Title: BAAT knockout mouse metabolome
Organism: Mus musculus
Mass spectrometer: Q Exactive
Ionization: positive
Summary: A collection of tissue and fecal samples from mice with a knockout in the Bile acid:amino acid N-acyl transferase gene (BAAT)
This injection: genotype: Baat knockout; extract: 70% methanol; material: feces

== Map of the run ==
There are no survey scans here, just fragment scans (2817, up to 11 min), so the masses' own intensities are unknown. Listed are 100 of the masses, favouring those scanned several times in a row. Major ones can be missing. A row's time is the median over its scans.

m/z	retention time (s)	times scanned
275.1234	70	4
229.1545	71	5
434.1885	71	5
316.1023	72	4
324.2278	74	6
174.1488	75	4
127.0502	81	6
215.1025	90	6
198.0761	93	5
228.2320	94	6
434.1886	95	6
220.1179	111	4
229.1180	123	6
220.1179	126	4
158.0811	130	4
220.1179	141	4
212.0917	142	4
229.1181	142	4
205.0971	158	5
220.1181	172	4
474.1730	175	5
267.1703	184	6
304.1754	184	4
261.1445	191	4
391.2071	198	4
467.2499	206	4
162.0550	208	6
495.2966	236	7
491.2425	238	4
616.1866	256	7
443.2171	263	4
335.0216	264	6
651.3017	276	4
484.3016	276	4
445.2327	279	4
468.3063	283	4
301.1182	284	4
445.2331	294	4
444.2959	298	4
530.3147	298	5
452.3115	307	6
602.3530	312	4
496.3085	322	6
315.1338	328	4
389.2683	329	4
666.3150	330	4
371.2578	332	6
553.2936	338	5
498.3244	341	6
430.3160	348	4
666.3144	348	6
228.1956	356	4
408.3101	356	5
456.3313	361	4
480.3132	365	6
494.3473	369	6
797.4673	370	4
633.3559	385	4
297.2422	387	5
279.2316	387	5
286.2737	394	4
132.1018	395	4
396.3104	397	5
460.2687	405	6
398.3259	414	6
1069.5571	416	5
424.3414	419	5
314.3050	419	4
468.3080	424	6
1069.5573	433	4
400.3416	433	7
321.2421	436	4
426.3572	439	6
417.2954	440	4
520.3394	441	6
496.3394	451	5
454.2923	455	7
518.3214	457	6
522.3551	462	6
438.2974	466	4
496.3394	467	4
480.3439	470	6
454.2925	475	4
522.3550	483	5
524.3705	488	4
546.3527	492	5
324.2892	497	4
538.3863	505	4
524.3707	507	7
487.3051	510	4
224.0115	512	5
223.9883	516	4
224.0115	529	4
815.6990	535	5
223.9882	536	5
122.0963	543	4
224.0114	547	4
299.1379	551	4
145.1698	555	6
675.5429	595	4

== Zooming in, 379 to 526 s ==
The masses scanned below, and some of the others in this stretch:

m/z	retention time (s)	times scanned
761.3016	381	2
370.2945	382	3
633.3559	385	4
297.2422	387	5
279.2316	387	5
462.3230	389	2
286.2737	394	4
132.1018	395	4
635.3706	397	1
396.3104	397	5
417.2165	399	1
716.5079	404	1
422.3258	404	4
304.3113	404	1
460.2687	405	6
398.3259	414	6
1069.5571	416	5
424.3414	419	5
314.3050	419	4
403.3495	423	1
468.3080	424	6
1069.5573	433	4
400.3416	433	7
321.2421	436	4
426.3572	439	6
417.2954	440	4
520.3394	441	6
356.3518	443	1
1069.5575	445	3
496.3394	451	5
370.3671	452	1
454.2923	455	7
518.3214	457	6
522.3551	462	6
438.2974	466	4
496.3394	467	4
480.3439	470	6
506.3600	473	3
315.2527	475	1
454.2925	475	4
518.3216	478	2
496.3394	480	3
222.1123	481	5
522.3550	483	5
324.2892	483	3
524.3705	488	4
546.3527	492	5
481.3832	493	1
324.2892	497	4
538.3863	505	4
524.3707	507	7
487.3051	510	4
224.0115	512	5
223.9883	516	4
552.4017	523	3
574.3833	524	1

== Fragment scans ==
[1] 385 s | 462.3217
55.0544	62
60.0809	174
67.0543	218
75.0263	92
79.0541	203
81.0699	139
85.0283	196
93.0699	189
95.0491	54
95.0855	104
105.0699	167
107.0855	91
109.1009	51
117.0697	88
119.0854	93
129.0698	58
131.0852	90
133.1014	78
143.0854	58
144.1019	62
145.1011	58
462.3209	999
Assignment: Tentatively the lipid CAR 20:5;O (C27H43NO5, [M+H]+).
Peak formulas, by exact mass: 55.0544 C4H7+ | 60.0809 C3H10N+ | 67.0543 C5H7+ | 79.0541 C6H7+ | 81.0699 C6H9+ | 85.0283 C4H5O2+ | 93.0699 C7H9+ | 95.0491 C6H7O+ | 95.0855 C7H11+ | 105.0699 C8H9+ | 107.0855 C8H11+ | 109.1009 C8H13+ | 117.0697 C9H9+ | 119.0854 C9H11+ | 129.0698 C10H9+ | 131.0852 C10H11+ | 133.1014 C10H13+ | 143.0854 C11H11+ | 144.1019 C7H14NO2+ | 145.1011 C11H13+ | 462.3209 C27H44NO5+ precursor

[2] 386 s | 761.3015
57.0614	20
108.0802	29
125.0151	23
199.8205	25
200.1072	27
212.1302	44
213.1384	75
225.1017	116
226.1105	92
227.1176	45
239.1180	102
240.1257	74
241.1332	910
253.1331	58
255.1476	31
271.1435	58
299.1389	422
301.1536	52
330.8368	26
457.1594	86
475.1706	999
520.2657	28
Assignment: Ion formula probably C39H45N4O12+.
Candidates for C39H44N4O12 [M+H]+, with the chance of each: Bilirubin glucuronide, C=CC1=C(C)C(=Cc2[nH]c(Cc3[nH]c(C=C4NC(=O)C(C)=C4C=C)c(C)c3CCC(=O)O)c(CCC(=O)OC3OC(C(=O)O)C(O)C(O)C3O)c2C)NC1=O, p=0.16 | C=CC1=C(C)C(=Cc2[nH]c(Cc3c(CCC(=O)O)c(C)c(C=C4NC(=O)C(C)=C4C=C)n3C3OC(C(=O)O)C(O)C(O)C3O)c(CCC(=O)O)c2C)NC1=O (in silico), p=0.06 | mono(glucosyluronic acid)bilirubin, C=CC1=C(C)C(=Cc2[nH]c(Cc3[nH]c(C=C4NC(=O)C(C)=C4C=C)c(C)c3CCC(=O)OC3OC(C(=O)O)C(O)C(O)C3O)c(CCC(=O)O)c2C)NC1=O, p=0.05 | C=CC1=C(C)C(=Cc2[nH]c(Cc3[nH]c(C=C4NC(=O)C(C)=C4C=C)c(C)c3CCC(=O)O)c(CCC(=O)OC3C(O)C(O)OC(C(=O)O)C3O)c2C)NC1=O, p=0.03 | not listed, p=0.70
Peak formulas, by exact mass: 213.1384 C14H17N2+ | 225.1017 C14H13N2O+ | 227.1176 C14H15N2O+ | 239.1180 C15H15N2O+ | 241.1332 C15H17N2O+ | 253.1331 C16H17N2O+ | 271.1435 C16H19N2O2+ | 299.1389 C17H19N2O3+ | 301.1536 C17H21N2O3+ | 457.1594 C23H25N2O8+ | 475.1706 C23H27N2O9+

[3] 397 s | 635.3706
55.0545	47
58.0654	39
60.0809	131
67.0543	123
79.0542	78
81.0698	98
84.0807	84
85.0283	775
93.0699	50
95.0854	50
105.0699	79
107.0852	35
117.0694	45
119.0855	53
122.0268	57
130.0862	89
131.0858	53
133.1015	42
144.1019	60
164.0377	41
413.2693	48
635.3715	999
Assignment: By mass alone: 144.1019 C7H14NO2+, 133.1015 C10H13+, 131.0858 C10H11+, 130.0862 C6H12NO2+, 119.0855 C9H11+, 117.0694 C9H9+, 105.0699 C8H9+, 95.0854 C7H11+, 93.0699 C7H9+, 85.0283 C4H5O2+, 84.0807 C5H10N+, 81.0698 C6H9+, 79.0542 C6H7+, 67.0543 C5H7+, 60.0809 C3H10N+, 58.0654 C3H8N+, 55.0545 C4H7+.

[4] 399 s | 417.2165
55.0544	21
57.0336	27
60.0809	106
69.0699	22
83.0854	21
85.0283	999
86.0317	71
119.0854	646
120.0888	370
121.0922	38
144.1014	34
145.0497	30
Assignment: Candidate ion formulas, none certain: C26H29N2O3+, score 0.64; C18H33N4O5S+, score 0.08. Top candidate: [M+H]+ of C26H28N2O3. Assuming C26H29N2O3+: fragment formulas: 119.0854 C9H11+, 85.0283 C4H5O2+, 60.0809 C3H10N+.

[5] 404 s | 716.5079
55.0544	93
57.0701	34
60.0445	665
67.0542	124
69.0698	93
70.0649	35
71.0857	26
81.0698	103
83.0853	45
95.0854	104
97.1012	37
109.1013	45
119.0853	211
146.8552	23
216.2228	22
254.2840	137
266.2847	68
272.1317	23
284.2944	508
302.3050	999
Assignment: Candidate ion formulas, none certain: C42H70NO8+, score 0.52. Top candidate: [M+H]+ of C42H69NO8. Assuming C42H70NO8+: assigned ions: 302.3050 C18H40NO2+, 284.2944 C18H38NO+, 266.2847 C18H36N+, 254.2840 C17H36N+, 119.0853 C9H11+, 109.1013 C8H13+, 95.0854 C7H11+, 83.0853 C6H11+, 81.0698 C6H9+, 69.0698 C5H9+, 67.0542 C5H7+, 60.0445 C2H6NO+, 55.0544 C4H7+.

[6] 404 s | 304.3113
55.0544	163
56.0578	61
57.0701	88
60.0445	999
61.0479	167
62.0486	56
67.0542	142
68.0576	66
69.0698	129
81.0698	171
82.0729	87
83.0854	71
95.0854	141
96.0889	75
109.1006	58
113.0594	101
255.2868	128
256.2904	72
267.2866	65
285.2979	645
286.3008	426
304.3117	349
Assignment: Mass differences fit H2O to 286.3008. By mass alone: 95.0854 C7H11+, 83.0854 C6H11+, 81.0698 C6H9+, 69.0698 C5H9+, 67.0542 C5H7+, 60.0445 C2H6NO+, 57.0701 C4H9+, 55.0544 C4H7+.

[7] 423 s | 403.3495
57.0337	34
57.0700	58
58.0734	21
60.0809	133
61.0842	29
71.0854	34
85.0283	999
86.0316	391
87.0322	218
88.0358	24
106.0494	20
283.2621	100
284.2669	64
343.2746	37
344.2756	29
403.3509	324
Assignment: By mass alone: 85.0283 C4H5O2+, 60.0809 C3H10N+, 57.0700 C4H9+.

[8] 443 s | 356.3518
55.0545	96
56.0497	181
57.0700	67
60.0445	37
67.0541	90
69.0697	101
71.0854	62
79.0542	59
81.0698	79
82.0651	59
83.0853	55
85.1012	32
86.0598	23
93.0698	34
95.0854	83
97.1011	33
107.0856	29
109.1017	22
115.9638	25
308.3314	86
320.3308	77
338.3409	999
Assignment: Tentatively the lipid SPB 22:1;O2 (C22H45NO2, [M+H]+).
Peak formulas, by exact mass: 55.0545 C4H7+ | 56.0497 C3H6N+ | 57.0700 C4H9+ | 67.0541 C5H7+ | 69.0697 C5H9+ | 71.0854 C5H11+ | 79.0542 C6H7+ | 81.0698 C6H9+ | 82.0651 C5H8N+ | 83.0853 C6H11+ | 95.0854 C7H11+ | 308.3314 C21H42N+ loss of CH4O2 | 320.3308 C22H42N+ loss of 2 H2O | 338.3409 C22H44NO+ loss of H2O

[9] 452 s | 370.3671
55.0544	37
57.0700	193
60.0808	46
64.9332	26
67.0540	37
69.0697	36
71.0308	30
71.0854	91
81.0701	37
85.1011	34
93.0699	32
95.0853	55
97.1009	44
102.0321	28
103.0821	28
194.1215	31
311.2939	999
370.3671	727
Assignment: Likely Choline stearate, CCCCCCCCCCCCCCCCCC(=O)OCC[N+](C)(C)C or a close isomer (C23H48NO2, [M]+). Likely class: Organonitrogen compounds.
Peak formulas, by exact mass: 57.0700 C4H9+ | 60.0808 C3H10N+ | 71.0854 C5H11+ | 95.0853 C7H11+ | 97.1009 C7H13+ | 311.2939 C20H39O2+ loss of C3H9N | 370.3671 C23H48NO2+ precursor

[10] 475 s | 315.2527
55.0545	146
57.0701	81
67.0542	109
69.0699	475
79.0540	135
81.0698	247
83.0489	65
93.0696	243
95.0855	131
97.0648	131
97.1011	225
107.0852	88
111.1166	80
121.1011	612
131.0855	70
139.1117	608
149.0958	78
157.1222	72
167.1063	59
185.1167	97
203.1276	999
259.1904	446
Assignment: [M+H]+ of Dibutyl sebacate (C18H34O4); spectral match. CCCCOC(=O)CCCCCCCCC(=O)OCCCC. Class: Fatty Acyls.
Peak formulas, by exact mass: 55.0545 C4H7+ | 57.0701 C4H9+ | 67.0542 C5H7+ | 69.0699 C5H9+ | 79.0540 C6H7+ | 81.0698 C6H9+ | 83.0489 C5H7O+ | 93.0696 C7H9+ | 95.0855 C7H11+ | 97.0648 C6H9O+ | 97.1011 C7H13+ | 107.0852 C8H11+ | 111.1166 C8H15+ | 121.1011 C9H13+ | 131.0855 C10H11+ | 139.1117 C9H15O+ | 149.0958 C10H13O+ | 157.1222 C9H17O2+ | 167.1063 C10H15O2+ | 185.1167 C10H17O3+ | 203.1276 C10H19O4+ | 259.1904 C14H27O4+ loss of C4H8

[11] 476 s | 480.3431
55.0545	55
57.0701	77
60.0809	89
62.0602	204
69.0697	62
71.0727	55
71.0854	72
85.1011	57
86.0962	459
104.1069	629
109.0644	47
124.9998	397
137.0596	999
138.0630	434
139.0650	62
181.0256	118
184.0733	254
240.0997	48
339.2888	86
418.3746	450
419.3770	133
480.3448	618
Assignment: [M+H]+ of LPC O-16:1, C24H50NO6P.
Peak formulas, by exact mass: 55.0545 C4H7+ | 57.0701 C4H9+ | 60.0809 C3H10N+ | 62.0602 C2H8NO+ | 69.0697 C5H9+ | 71.0854 C5H11+ | 85.1011 C6H13+ | 86.0962 C5H12N+ | 104.1069 C5H14NO+ | 109.0644 C7H9O+ | 124.9998 C2H6O4P+ | 137.0596 C8H9O2+ | 181.0256 C5H10O5P+ | 184.0733 C5H15NO4P+ | 240.0997 C8H19NO5P+ | 339.2888 C21H39O3+ | 480.3448 C24H51NO6P+ precursor

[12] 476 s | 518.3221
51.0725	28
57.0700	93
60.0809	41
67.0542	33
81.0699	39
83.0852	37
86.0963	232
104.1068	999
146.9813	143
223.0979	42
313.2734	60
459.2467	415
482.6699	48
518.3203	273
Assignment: [M+Na]+ of LPC 16:0, C24H50NO7P; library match, given at the level the spectrum supports. Branching and the place of the chain on the backbone are not determined. Compound class: lysophosphatidylcholine.
Peak formulas, by exact mass: 57.0700 C4H9+ | 60.0809 C3H10N+ | 86.0963 C5H12N+ | 104.1068 C5H14NO+ | 146.9813 C2H5NaO4P+ | 313.2734 C19H37O3+ | 459.2467 C21H41NaO7P+ loss of C3H9N | 518.3203 C24H50NNaO7P+ precursor

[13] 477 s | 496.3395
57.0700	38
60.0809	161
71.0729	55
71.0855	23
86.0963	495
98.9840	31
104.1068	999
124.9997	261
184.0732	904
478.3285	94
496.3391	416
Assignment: Comes out with scan 12, and together they fit one molecule, C24H50NO7P, as [M+Na]+ there and [M+H]+ here. lysophosphatidylcholine; LPC 16:0; C24H50NO7P; [M+H]+.
Peak formulas, by exact mass: 60.0809 C3H10N+ | 86.0963 C5H12N+ | 104.1068 C5H14NO+ | 124.9997 C2H6O4P+ | 184.0732 C5H15NO4P+ | 478.3285 C24H49NO6P+ loss of H2O | 496.3391 C24H51NO7P+ precursor

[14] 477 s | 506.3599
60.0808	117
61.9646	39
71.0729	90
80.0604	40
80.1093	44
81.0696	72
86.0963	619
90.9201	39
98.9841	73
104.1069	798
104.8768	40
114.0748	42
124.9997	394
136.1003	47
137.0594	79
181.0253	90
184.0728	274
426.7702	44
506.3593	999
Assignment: C26H53NO6P+; most likely C26H52NO6P as [M+H]+. No structure assigned. Likely class: Glycerophospholipids.
Peak formulas, by exact mass: 60.0808 C3H10N+ | 81.0696 C6H9+ | 86.0963 C5H12N+ | 98.9841 H4O4P+ | 104.1069 C5H14NO+ | 124.9997 C2H6O4P+ | 137.0594 C8H9O2+ | 181.0253 C5H10O5P+ | 184.0728 C5H15NO4P+ | 506.3593 C26H53NO6P+ precursor

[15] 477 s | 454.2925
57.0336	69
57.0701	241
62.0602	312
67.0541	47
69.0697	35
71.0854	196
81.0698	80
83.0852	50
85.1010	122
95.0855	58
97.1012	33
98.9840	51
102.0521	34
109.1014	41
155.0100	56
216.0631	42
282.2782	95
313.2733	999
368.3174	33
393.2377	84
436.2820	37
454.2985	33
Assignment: Fragments are those of a lysophosphatidylethanolamine. Mass fits LPE 16:0, C21H44NO7P, as [M+H]+. Branching and the place of the chain on the backbone are not determined.
Peak formulas, by exact mass: 57.0336 C3H5O+ | 57.0701 C4H9+ | 62.0602 C2H8NO+ | 67.0541 C5H7+ | 71.0854 C5H11+ | 81.0698 C6H9+ | 83.0852 C6H11+ | 85.1010 C6H13+ | 95.0855 C7H11+ | 98.9840 H4O4P+ | 109.1014 C8H13+ | 155.0100 C3H8O5P+ | 216.0631 C5H15NO6P+ | 282.2782 C18H36NO+ | 313.2733 C19H37O3+

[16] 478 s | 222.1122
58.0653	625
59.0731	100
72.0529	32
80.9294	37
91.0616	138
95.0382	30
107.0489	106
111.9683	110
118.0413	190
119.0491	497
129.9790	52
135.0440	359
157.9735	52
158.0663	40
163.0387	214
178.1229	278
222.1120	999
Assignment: The ion is C12H16NO3+.
Peak formulas, by exact mass: 58.0653 C3H8N+ | 107.0489 C7H7O+ | 118.0413 C8H6O+• | 119.0491 C8H7O+ | 135.0440 C8H7O2+ loss of C4H9NO | 163.0387 C9H7O3+ loss of C3H9N | 178.1229 C11H16NO+ loss of CO2 | 222.1120 C12H16NO3+ precursor

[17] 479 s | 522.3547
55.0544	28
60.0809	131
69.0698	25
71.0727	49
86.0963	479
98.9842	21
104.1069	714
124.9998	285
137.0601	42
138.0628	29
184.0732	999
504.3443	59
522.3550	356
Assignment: Lipid: LPC 18:1 (C26H52NO7P, [M+H]+). The chain is known only by its carbons and double bonds.
Peak formulas, by exact mass: 60.0809 C3H10N+ | 86.0963 C5H12N+ | 104.1069 C5H14NO+ | 124.9998 C2H6O4P+ | 137.0601 C8H9O2+ | 184.0732 C5H15NO4P+ | 504.3443 C26H51NO6P+ loss of H2O | 522.3550 C26H53NO7P+ precursor

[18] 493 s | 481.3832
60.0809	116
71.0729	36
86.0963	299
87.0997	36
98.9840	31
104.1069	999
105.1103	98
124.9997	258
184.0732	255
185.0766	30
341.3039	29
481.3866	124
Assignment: Ion formula probably C25H55NO5P+. The selected precursor is its M+1 isotope peak.

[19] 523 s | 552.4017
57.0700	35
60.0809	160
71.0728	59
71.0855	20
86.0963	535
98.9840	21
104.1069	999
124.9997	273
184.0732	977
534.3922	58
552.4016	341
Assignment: lysophosphatidylcholine; LPC 20:0; C28H58NO7P; [M+H]+.
Peak formulas, by exact mass: 60.0809 C3H10N+ | 86.0963 C5H12N+ | 104.1069 C5H14NO+ | 124.9997 C2H6O4P+ | 184.0732 C5H15NO4P+ | 534.3922 C28H57NO6P+ loss of H2O | 552.4016 C28H59NO7P+ precursor

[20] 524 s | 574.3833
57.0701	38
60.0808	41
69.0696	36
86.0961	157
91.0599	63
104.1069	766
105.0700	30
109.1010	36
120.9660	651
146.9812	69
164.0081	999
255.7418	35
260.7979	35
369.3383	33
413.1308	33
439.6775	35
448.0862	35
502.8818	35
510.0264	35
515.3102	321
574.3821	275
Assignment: Comes out with scan 19, and together they fit one molecule, C28H58NO7P, as [M+H]+ there and [M+Na]+ here. That would make the ion C28H58NNaO7P+.
Candidates for C28H58NO7P [M+Na]+, with the chance of each: CC(C)CCCCCCCCCCCCCC(C)CC(=O)OCC(O)COP(=O)([O-])OCC[N+](C)(C)C, p=0.06 | CCCCCCCCCCCCCCCCOC(C)(C)C(COP(=O)([O-])OCC[N+](C)(C)C)OC(C)=O, p=0.05 | not listed, p=0.89
Peak formulas, by exact mass: 60.0808 C3H10N+ | 86.0961 C5H12N+ | 104.1069 C5H14NO+ | 146.9812 C2H5NaO4P+ | 164.0081 C2H8NNaO4P+ | 515.3102 C25H49NaO7P+ loss of C3H9N | 574.3821 C28H58NNaO7P+ precursor

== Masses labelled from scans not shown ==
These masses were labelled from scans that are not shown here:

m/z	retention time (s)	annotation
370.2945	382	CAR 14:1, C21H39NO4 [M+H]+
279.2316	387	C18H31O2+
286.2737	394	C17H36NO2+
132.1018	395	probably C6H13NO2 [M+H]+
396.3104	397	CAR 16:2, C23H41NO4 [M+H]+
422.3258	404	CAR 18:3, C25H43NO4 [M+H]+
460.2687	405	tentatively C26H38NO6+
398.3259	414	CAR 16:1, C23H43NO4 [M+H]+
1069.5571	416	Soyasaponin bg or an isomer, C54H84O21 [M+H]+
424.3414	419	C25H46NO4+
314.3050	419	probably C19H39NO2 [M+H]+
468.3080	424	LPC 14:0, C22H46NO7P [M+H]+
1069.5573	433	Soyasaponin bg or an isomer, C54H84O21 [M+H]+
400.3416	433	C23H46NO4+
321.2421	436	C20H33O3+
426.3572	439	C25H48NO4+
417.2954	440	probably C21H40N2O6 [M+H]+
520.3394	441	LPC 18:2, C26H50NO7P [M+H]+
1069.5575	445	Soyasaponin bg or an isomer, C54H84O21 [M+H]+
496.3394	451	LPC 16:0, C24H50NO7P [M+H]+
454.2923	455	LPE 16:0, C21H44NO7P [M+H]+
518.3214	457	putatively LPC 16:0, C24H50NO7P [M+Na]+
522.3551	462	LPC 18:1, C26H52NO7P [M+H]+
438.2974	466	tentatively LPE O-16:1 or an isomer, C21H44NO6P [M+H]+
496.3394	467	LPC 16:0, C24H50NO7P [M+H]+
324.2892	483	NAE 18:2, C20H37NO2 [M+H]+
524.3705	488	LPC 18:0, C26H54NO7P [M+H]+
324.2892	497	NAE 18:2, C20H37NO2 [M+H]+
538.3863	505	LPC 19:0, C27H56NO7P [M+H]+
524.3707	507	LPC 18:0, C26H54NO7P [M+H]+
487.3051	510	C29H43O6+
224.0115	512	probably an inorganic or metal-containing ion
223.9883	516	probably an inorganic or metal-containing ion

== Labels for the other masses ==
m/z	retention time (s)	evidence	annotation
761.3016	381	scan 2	tentatively C39H45N4O12+
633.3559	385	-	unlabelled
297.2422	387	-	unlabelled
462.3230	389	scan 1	tentatively CAR 20:5;O, C27H43NO5 [M+H]+
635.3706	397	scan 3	unlabelled
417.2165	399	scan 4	unlabelled
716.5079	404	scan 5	unlabelled
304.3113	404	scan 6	unlabelled
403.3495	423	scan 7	unlabelled
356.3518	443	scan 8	tentatively SPB 22:1;O2, C22H45NO2 [M+H]+
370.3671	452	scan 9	likely Choline stearate or an isomer, C23H48NO2 [M]+
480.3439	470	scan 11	LPC O-16:1, C24H50NO6P [M+H]+
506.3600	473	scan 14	probably C26H52NO6P [M+H]+
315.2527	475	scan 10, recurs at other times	putatively Dibutyl sebacate, C18H34O4 [M+H]+, usually a lab contaminant (perhaps background, or a peak's tail)
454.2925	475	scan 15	LPE 16:0, C21H44NO7P [M+H]+
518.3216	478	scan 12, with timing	probably [M+Na]+ of the molecule that gives 496.3394 (LPC 16:0)
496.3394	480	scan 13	LPC 16:0, C24H50NO7P [M+H]+
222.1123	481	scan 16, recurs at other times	C12H16NO3+ (perhaps background, or a peak's tail)
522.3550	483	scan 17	LPC 18:1, C26H52NO7P [M+H]+
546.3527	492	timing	probably [M+Na]+ of the molecule that gives 524.3705 (LPC 18:0)
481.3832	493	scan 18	perhaps an isotope peak of C25H55NO5P+
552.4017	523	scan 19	LPC 20:0, C28H58NO7P [M+H]+
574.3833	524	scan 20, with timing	probably [M+Na]+ of the molecule that gives 552.4017 (LPC 20:0)

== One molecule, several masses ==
- At 480 s, 2 masses probably come from one molecule, LPC 16:0 (C24H50NO7P): 496.3394 [M+H]+ and 518.3216 [M+Na]+.
- At 488 s, 2 masses probably come from one molecule, LPC 18:0 (C26H54NO7P): 524.3705 [M+H]+ and 546.3527 [M+Na]+.
- At 523 s, 2 masses probably come from one molecule, LPC 20:0 (C28H58NO7P): 552.4017 [M+H]+ and 574.3833 [M+Na]+.